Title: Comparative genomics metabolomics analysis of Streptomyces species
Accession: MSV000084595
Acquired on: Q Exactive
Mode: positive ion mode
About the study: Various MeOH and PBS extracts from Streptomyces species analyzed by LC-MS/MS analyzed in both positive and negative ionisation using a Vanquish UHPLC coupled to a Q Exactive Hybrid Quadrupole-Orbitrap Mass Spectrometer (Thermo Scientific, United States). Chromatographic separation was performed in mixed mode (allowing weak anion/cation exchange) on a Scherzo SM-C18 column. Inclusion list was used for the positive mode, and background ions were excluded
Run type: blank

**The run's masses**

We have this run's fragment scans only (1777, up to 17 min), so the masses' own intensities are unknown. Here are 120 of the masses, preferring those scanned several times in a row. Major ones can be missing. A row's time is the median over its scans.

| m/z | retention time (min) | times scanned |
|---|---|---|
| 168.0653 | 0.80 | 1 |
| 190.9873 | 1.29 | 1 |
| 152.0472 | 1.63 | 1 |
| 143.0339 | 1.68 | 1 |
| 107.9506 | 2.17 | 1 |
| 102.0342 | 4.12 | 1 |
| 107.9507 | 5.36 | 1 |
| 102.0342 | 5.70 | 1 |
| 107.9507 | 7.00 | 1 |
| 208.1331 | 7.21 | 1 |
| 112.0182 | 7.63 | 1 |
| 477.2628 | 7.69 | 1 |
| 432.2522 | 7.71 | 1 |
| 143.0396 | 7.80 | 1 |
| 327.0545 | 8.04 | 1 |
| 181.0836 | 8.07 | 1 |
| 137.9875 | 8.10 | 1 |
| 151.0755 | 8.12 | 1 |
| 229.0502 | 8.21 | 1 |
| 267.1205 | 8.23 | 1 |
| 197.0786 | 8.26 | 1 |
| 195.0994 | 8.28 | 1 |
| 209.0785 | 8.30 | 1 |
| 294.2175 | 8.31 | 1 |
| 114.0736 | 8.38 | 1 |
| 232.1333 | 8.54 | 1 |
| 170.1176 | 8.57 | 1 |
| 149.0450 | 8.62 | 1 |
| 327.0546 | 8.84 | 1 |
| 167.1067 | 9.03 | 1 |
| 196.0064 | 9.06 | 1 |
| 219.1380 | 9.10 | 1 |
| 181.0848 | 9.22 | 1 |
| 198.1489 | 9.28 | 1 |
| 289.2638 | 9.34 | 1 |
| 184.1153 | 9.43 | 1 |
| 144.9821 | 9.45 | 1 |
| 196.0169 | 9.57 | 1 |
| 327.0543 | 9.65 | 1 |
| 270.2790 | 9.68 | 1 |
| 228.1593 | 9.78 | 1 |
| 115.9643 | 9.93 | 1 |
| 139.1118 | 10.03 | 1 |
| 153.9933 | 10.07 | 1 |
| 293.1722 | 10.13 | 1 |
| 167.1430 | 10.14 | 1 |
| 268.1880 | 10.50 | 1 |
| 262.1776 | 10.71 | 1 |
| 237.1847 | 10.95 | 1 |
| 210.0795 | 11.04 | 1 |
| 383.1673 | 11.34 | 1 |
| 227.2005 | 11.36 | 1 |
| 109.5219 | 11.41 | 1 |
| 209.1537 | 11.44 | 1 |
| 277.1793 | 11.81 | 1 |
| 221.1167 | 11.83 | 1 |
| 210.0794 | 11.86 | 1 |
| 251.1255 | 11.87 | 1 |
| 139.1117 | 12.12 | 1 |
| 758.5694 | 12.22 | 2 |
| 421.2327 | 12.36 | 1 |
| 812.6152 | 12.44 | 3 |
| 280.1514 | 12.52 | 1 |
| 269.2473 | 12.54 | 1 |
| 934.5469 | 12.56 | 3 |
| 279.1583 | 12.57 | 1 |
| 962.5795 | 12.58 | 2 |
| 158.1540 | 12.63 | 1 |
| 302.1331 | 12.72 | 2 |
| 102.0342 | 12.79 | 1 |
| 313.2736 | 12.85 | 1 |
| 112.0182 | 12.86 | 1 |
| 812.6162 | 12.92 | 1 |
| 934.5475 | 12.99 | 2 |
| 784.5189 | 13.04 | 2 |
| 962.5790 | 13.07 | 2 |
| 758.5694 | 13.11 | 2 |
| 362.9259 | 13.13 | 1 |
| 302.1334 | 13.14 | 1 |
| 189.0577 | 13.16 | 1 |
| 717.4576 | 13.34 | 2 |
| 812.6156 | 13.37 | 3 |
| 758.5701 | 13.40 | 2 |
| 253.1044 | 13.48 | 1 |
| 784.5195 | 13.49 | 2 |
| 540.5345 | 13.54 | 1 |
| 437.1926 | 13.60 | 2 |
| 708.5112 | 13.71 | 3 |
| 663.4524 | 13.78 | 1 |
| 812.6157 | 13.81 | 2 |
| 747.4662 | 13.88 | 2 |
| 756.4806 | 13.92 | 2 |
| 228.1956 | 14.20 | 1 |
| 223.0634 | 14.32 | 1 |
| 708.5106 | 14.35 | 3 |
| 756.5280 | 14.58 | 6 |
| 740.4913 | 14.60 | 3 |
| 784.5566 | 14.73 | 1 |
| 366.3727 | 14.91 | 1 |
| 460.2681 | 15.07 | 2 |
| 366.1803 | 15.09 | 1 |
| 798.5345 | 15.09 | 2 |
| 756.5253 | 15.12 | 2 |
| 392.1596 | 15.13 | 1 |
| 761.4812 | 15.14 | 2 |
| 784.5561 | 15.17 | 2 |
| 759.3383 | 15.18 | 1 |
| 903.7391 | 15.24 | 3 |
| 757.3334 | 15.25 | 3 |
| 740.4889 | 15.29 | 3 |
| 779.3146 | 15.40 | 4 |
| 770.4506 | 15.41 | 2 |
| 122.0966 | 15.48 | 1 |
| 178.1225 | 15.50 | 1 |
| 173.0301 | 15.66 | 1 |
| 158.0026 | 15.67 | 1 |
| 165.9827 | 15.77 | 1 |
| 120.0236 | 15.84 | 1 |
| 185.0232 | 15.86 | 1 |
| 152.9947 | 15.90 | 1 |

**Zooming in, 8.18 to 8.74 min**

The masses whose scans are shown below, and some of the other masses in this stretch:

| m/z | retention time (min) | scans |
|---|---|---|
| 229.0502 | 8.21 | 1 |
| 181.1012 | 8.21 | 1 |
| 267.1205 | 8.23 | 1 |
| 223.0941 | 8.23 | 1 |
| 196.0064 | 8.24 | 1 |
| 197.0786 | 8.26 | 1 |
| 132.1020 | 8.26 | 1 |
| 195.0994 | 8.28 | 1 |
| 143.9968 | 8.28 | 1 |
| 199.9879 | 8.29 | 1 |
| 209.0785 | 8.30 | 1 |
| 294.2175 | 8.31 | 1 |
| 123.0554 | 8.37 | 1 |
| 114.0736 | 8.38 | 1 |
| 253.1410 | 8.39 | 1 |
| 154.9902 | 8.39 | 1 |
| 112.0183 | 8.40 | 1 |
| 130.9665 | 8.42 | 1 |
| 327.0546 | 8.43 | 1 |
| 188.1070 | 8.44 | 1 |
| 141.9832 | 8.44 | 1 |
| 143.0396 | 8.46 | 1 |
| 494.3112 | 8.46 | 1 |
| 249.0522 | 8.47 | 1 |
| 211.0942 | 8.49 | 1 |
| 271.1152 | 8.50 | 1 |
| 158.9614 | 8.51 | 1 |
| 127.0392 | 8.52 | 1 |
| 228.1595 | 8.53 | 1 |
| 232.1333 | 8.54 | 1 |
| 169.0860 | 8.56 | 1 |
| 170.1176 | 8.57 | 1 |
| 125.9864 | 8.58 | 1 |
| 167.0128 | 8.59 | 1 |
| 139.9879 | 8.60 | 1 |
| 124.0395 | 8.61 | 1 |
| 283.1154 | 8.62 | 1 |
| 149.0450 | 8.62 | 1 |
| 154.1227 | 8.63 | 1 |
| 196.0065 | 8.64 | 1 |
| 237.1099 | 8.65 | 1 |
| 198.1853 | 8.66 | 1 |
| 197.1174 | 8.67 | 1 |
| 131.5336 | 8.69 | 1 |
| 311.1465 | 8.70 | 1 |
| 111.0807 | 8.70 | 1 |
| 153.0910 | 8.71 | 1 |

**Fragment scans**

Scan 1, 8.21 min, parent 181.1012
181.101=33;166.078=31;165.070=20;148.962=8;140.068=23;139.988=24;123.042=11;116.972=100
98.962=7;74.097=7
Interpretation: Ion formula probably C14H13+. The call may need more than this one scan. Some main peaks are unassigned, so the spectrum may be mixed.

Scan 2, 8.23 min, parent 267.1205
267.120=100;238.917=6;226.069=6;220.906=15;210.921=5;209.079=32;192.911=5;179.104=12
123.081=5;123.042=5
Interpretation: Ion formula probably C12H20NaO5+. This scan alone may not settle the call.
Peak assignments: m/z 123.042 C5H8NaO2+ (C7H12O3 lost); m/z 123.081 C8H11O+ (C4H9NaO4 lost); m/z 179.104 C9H16NaO2+ (C3H4O3 lost); m/z 209.079 C9H14NaO4+ (C3H6O lost); m/z 267.120 C12H20NaO5+ precursor

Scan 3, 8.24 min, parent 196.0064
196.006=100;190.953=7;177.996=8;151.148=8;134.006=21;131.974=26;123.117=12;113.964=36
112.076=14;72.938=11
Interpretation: Ion formula probably C8H6NO3S+. The call may need more than this one scan.
Peak assignments: m/z 113.964 C3NO2S+ (C5H6O lost); m/z 131.974 C3H2NO3S+ (C5H4 lost); m/z 134.006 C7H4NS+ (CH2O3 lost); m/z 196.006 C8H6NO3S+ precursor

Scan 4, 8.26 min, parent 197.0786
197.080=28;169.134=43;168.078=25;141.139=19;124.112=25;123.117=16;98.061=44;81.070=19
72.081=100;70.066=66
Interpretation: By mass alone: 81.070 C6H9+.

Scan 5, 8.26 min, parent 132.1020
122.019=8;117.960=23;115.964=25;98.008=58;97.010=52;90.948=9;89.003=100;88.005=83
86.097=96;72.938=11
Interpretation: Likely formula C6H13NO2 ([M+H]+, ion C6H14NO2+). Some main peaks are unassigned, so the spectrum may be mixed.

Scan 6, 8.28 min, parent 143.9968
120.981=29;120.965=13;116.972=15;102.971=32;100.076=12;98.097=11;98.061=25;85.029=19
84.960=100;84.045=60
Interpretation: Reads as inorganic or metal-containing ion. This scan alone may not settle the call.

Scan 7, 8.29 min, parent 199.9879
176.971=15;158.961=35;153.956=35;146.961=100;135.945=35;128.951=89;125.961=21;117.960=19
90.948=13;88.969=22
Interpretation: Reads as inorganic or metal-containing ion.

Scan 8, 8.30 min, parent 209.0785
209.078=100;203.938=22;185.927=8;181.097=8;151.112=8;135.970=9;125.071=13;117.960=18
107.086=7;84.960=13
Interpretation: By mass alone: 107.086 C8H11+.

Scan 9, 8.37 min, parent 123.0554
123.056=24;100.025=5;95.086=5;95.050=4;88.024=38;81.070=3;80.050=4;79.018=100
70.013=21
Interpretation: Likely formula C6H6N2O ([M+H]+, ion C6H7N2O+). Likely class: Pyridines and derivatives.
Peak assignments: m/z 79.018 C5H3O+ (CH4N2 lost); m/z 123.056 C6H7N2O+ precursor
Possible structures for C6H6N2O [M+H]+ (probability): Nicotinamide, NC(=O)c1cccnc1 0.20; not listed 0.80

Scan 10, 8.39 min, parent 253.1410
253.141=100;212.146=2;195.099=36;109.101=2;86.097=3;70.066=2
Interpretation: Composition C12H22NaO4+; not identified further. This scan alone may not settle the call.
Peak assignments: m/z 109.101 C8H13+ (C4H9NaO4 lost); m/z 195.099 C9H16NaO3+ (C3H6O lost); m/z 253.141 C12H22NaO4+ precursor

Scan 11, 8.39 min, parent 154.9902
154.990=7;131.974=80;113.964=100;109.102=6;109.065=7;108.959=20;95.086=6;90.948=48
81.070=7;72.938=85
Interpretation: Reads as inorganic or metal-containing ion.

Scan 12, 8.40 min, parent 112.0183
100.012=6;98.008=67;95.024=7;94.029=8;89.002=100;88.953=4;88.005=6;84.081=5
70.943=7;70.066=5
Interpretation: No confident match or formula.

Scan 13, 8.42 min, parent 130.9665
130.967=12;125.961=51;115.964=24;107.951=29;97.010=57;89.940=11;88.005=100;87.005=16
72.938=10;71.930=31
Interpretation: Probably not a sample metabolite as such: iron adduct ion, FeC2H5NO2+.

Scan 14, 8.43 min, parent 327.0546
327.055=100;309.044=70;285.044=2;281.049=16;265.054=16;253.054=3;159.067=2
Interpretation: Ion formula probably C15H11N4O3S+.
Peak assignments: m/z 265.054 C14H9N4S+ (CH2O3 lost); m/z 281.049 C14H9N4OS+ (CH2O2 lost); m/z 309.044 C15H9N4O2S+ (H2O lost); m/z 327.055 C15H11N4O3S+ precursor

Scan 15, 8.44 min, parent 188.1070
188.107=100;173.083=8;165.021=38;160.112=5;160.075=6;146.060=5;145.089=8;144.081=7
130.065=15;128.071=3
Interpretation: Composition C12H14NO+; not identified further.
Peak assignments: m/z 130.065 C9H8N+ (C3H6O lost); m/z 144.081 C10H10N+ (C2H4O lost); m/z 145.089 C10H11N+•; m/z 146.060 C9H8NO+ (C3H6 lost); m/z 160.075 C10H10NO+ (C2H4 lost); m/z 160.112 C11H14N+ (CO lost); m/z 173.083 C11H11NO+•; m/z 188.107 C12H14NO+ precursor

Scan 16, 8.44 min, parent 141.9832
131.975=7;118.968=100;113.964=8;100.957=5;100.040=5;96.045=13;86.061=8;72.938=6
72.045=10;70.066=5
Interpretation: Probably not a sample metabolite as such: chromium adduct ion, CrC2H6N2O2+.

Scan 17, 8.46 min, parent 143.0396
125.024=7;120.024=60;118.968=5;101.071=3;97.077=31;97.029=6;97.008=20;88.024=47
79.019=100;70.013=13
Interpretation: Not annotated.

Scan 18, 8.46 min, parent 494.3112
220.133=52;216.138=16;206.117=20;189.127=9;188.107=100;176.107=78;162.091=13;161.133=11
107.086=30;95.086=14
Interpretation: Likely formula C27H43NO7 ([M+H]+, ion C27H44NO7+).
Peak assignments: m/z 95.086 C7H11+; m/z 107.086 C8H11+; m/z 161.133 C12H17+; m/z 162.091 C10H12NO+; m/z 176.107 C11H14NO+; m/z 188.107 C12H14NO+; m/z 189.127 C13H17O+; m/z 206.117 C12H16NO2+; m/z 216.138 C14H18NO+; m/z 220.133 C13H18NO2+

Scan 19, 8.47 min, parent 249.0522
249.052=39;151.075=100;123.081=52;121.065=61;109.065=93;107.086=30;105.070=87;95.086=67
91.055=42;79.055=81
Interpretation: Ranked ion formulas (unconfirmed): C9H14O6P+, score 0.62. If right, neutral C9H13O6P, [M+H]+. Assuming C9H14O6P+: peaks explained: 151.075 C9H11O2+, 123.081 C8H11O+, 121.065 C8H9O+, 109.065 C7H9O+, 107.086 C8H11+, 105.070 C8H9+, 95.086 C7H11+, 91.055 C7H7+, 79.055 C6H7+. Losses from the precursor: H3PO4 to 151.075.

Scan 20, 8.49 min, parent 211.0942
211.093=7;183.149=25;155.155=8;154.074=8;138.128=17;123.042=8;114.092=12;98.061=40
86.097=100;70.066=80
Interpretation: No confident match or formula.

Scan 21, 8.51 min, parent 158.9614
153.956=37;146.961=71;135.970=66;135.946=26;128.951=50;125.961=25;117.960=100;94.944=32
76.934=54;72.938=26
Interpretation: Reads as salt cluster ion.

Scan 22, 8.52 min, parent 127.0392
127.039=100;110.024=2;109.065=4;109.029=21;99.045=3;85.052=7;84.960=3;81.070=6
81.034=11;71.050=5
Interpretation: Ion formula probably C6H7O3+. This scan alone may not settle the call.
Peak assignments: m/z 71.050 C4H7O+ (C2O2 lost); m/z 81.034 C5H5O+ (CH2O2 lost); m/z 99.045 C5H7O2+ (CO lost); m/z 109.029 C6H5O2+ (H2O lost); m/z 127.039 C6H7O3+ precursor

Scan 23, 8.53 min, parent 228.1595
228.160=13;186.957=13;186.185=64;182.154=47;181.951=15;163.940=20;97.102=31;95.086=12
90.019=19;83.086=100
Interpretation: Composition C12H22NO3+; not identified further.
Peak assignments: m/z 83.086 C6H11+ (C6H11NO3 lost); m/z 90.019 C2H4NO3+ (C10H18 lost); m/z 95.086 C7H11+ (C5H11NO3 lost); m/z 97.102 C7H13+ (C5H9NO3 lost); m/z 182.154 C11H20NO+ (CH2O2 lost); m/z 228.160 C12H22NO3+ precursor
Possible structures for C12H21NO3 [M+H]+ (probability): CCCCCC=CCCCNC(=O)C(=O)O (in silico) 0.13; not listed 0.87

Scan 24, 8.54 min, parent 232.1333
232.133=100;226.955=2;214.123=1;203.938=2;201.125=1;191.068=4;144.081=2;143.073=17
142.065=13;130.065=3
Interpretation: Likely formula C14H17NO2 ([M+H]+, ion C14H18NO2+).
Peak assignments: m/z 130.065 C9H8N+ (C5H10O2 lost); m/z 142.065 C10H8N+ (C4H10O2 lost); m/z 143.073 C10H9N+•; m/z 144.081 C10H10N+ (C4H8O2 lost); m/z 214.123 C14H16NO+ (H2O lost); m/z 232.133 C14H18NO2+ precursor

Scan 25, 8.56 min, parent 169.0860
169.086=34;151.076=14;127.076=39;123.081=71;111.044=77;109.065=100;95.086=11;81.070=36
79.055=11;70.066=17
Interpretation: Losses from the precursor: H2O to 151.076, C2H2O to 127.076, CH2O2 to 123.081, C2H4O2 to 109.065. By mass alone: 127.076 C7H11O2+, 123.081 C8H11O+, 111.044 C6H7O2+, 109.065 C7H9O+, 95.086 C7H11+, 81.070 C6H9+, 79.055 C6H7+.

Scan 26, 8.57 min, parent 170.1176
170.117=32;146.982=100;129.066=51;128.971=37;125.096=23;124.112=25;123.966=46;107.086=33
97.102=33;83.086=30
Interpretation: Likely formula C9H15NO2 ([M+H]+, ion C9H16NO2+). Some main peaks are unassigned, so the spectrum may be mixed.

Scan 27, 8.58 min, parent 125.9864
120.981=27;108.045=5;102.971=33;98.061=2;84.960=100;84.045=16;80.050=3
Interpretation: Probably not a sample metabolite as such: calcium adduct ion, CaC3H4NO2+.

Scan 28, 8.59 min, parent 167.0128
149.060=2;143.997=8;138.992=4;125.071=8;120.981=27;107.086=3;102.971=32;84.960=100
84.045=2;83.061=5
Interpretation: Reads as inorganic or metal-containing ion.

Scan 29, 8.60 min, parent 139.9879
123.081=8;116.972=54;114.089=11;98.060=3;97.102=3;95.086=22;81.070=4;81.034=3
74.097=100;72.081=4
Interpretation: Reads as inorganic or metal-containing ion. This scan alone may not settle the call.

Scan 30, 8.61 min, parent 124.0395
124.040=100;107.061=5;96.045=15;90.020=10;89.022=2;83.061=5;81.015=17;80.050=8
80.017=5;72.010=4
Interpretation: Likely formula C6H5NO2 ([M+H]+, ion C6H6NO2+).

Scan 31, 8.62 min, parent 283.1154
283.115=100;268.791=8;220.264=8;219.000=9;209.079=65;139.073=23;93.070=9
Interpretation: Likely formula C12H20O6 ([M+Na]+, ion C12H20NaO6+). Likely class: Glycerolipids.
Peak assignments: m/z 93.070 C7H9+ (C5H11NaO6 lost); m/z 139.073 C6H12NaO2+ (C6H8O4 lost); m/z 209.079 C9H14NaO4+ (C3H6O2 lost); m/z 283.115 C12H20NaO6+ precursor
Possible structures for C12H20O6 [M+Na]+ (probability): 1,2,3-tripropanoylglycerol, CCC(=O)OCC(COC(=O)CC)OC(=O)CC 0.49; not listed 0.51

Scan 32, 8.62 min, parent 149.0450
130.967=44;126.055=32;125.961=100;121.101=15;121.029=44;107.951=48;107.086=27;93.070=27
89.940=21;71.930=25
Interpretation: By mass alone: 126.055 C6H8NO2+.

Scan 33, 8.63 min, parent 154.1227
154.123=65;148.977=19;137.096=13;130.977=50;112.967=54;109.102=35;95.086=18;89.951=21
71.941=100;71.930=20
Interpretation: Ion formula probably C9H16NO+. Some main peaks are unassigned, so the spectrum may be mixed.

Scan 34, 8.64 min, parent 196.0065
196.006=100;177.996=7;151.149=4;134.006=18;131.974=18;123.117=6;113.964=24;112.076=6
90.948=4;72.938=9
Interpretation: Losses from the precursor: H2O to 177.996.

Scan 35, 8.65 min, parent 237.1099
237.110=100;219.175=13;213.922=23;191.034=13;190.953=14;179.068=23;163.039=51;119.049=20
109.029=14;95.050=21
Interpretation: Ion formula probably C11H18NaO4+. Another ion of the same compound would help confirm this.

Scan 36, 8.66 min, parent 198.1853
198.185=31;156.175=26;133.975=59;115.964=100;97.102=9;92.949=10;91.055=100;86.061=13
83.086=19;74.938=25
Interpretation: Ion formula probably C12H24NO+. The call may need more than this one scan.

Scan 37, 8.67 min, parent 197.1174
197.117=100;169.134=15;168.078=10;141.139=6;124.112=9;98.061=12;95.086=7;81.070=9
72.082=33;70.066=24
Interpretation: By mass alone: 124.112 C8H14N+, 81.070 C6H9+.

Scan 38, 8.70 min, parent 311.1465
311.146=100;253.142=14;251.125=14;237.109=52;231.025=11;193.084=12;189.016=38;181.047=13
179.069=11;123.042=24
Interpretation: Ion formula probably C14H24NaO6+.
Peak assignments: m/z 123.042 C5H8NaO2+ (C9H16O4 lost); m/z 179.069 C8H12NaO3+ (C6H12O3 lost); m/z 181.047 C7H10NaO4+ (C7H14O2 lost); m/z 193.084 C9H14NaO3+ (C5H10O3 lost); m/z 237.109 C11H18NaO4+ (C3H6O2 lost); m/z 251.125 C12H20NaO4+ (C2H4O2 lost); m/z 253.142 C12H22NaO4+ (C2H2O2 lost); m/z 311.146 C14H24NaO6+ precursor
Possible structures for C14H24O6 [M+Na]+ (probability): 2,3-diacetyloxypropyl heptanoate, CCCCCCC(=O)OCC(COC(C)=O)OC(C)=O 0.12; 4,7-diacetyloxyoctyl acetate, CC(=O)OCCCC(CCC(C)OC(C)=O)OC(C)=O 0.08; not listed 0.80

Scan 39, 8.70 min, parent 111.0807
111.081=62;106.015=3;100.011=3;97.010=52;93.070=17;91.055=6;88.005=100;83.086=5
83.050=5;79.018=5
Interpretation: Composition C7H11O+; not identified further. Possibly formed in the source. Some main peaks are unassigned, so the spectrum may be mixed.

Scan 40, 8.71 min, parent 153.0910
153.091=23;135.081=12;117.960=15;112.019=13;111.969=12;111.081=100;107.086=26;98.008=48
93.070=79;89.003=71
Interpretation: Composition C9H13O2+; not identified further.
Peak assignments: m/z 93.070 C7H9+ (C2H4O2 lost); m/z 107.086 C8H11+ (CH2O2 lost); m/z 111.081 C7H11O+ (C2H2O lost); m/z 135.081 C9H11O+ (H2O lost); m/z 153.091 C9H13O2+ precursor

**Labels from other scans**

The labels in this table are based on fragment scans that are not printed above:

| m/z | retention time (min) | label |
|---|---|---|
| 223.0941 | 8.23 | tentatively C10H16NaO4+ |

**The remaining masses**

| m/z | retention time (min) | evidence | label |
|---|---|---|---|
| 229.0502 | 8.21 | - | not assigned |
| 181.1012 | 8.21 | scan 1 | tentatively C14H13+ (the spectrum may be mixed) |
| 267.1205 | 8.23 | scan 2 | tentatively C12H20NaO5+ |
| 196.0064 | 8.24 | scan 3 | tentatively C8H6NO3S+ |
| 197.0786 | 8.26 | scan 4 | not assigned |
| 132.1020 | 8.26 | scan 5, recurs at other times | probably C6H13NO2 [M+H]+ (the spectrum may be mixed) (perhaps background, or a peak's tail) |
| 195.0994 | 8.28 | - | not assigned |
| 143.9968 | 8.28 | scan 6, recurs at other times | probably an inorganic or metal-containing ion (perhaps background, or a peak's tail) |
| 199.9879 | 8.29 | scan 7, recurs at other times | probably an inorganic or metal-containing ion (perhaps background, or a peak's tail) |
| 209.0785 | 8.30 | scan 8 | not assigned |
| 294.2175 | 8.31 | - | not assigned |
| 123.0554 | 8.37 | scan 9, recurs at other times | probably C6H6N2O [M+H]+ (perhaps background, or a peak's tail) |
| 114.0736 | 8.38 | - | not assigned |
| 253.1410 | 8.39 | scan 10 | probably C12H22NaO4+ |
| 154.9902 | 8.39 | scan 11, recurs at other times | probably an inorganic or metal-containing ion (perhaps background, or a peak's tail) |
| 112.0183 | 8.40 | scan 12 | not assigned |
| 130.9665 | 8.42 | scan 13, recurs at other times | probably an iron adduct ion (perhaps background, or a peak's tail) |
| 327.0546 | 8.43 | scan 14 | tentatively C15H11N4O3S+ |
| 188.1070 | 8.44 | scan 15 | C12H14NO+ |
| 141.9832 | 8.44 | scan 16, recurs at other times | probably a chromium adduct ion (perhaps background, or a peak's tail) |
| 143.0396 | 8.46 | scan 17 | not assigned |
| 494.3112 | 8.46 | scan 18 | probably C27H43NO7 [M+H]+ |
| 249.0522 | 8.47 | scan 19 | not assigned |
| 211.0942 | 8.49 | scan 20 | not assigned |
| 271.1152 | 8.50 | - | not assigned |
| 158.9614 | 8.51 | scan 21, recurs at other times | probably a salt cluster ion (perhaps background, or a peak's tail) |
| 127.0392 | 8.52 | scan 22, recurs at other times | tentatively C6H7O3+ (perhaps background, or a peak's tail) |
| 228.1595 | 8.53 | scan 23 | C12H22NO3+ |
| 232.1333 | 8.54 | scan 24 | probably C14H17NO2 [M+H]+ |
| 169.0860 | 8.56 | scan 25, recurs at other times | not assigned (perhaps background, or a peak's tail) |
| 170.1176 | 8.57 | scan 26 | probably C9H15NO2 [M+H]+ (the spectrum may be mixed) |
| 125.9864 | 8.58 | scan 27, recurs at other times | probably a calcium adduct ion (perhaps background, or a peak's tail) |
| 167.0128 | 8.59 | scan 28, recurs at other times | probably an inorganic or metal-containing ion (perhaps background, or a peak's tail) |
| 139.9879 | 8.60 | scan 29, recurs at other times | probably an inorganic or metal-containing ion (perhaps background, or a peak's tail) |
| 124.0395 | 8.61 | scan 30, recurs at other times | probably C6H5NO2 [M+H]+ (perhaps background, or a peak's tail) |
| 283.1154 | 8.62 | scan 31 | probably C12H20O6 [M+Na]+ |
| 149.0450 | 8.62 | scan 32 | not assigned |
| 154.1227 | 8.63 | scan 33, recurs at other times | tentatively C9H16NO+ (the spectrum may be mixed) (perhaps background, or a peak's tail) |
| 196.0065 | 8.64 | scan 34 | not assigned |
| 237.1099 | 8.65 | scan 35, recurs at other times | tentatively C11H18NaO4+ (perhaps background, or a peak's tail) |
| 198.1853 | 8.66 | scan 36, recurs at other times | tentatively C12H24NO+ (perhaps background, or a peak's tail) |
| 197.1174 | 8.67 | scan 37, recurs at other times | not assigned (perhaps background, or a peak's tail) |
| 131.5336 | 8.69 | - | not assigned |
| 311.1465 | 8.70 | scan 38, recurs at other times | tentatively C14H24NaO6+ (perhaps background, or a peak's tail) |
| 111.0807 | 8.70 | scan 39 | probably C7H11O+ (the spectrum may be mixed) |
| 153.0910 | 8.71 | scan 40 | C9H13O2+ |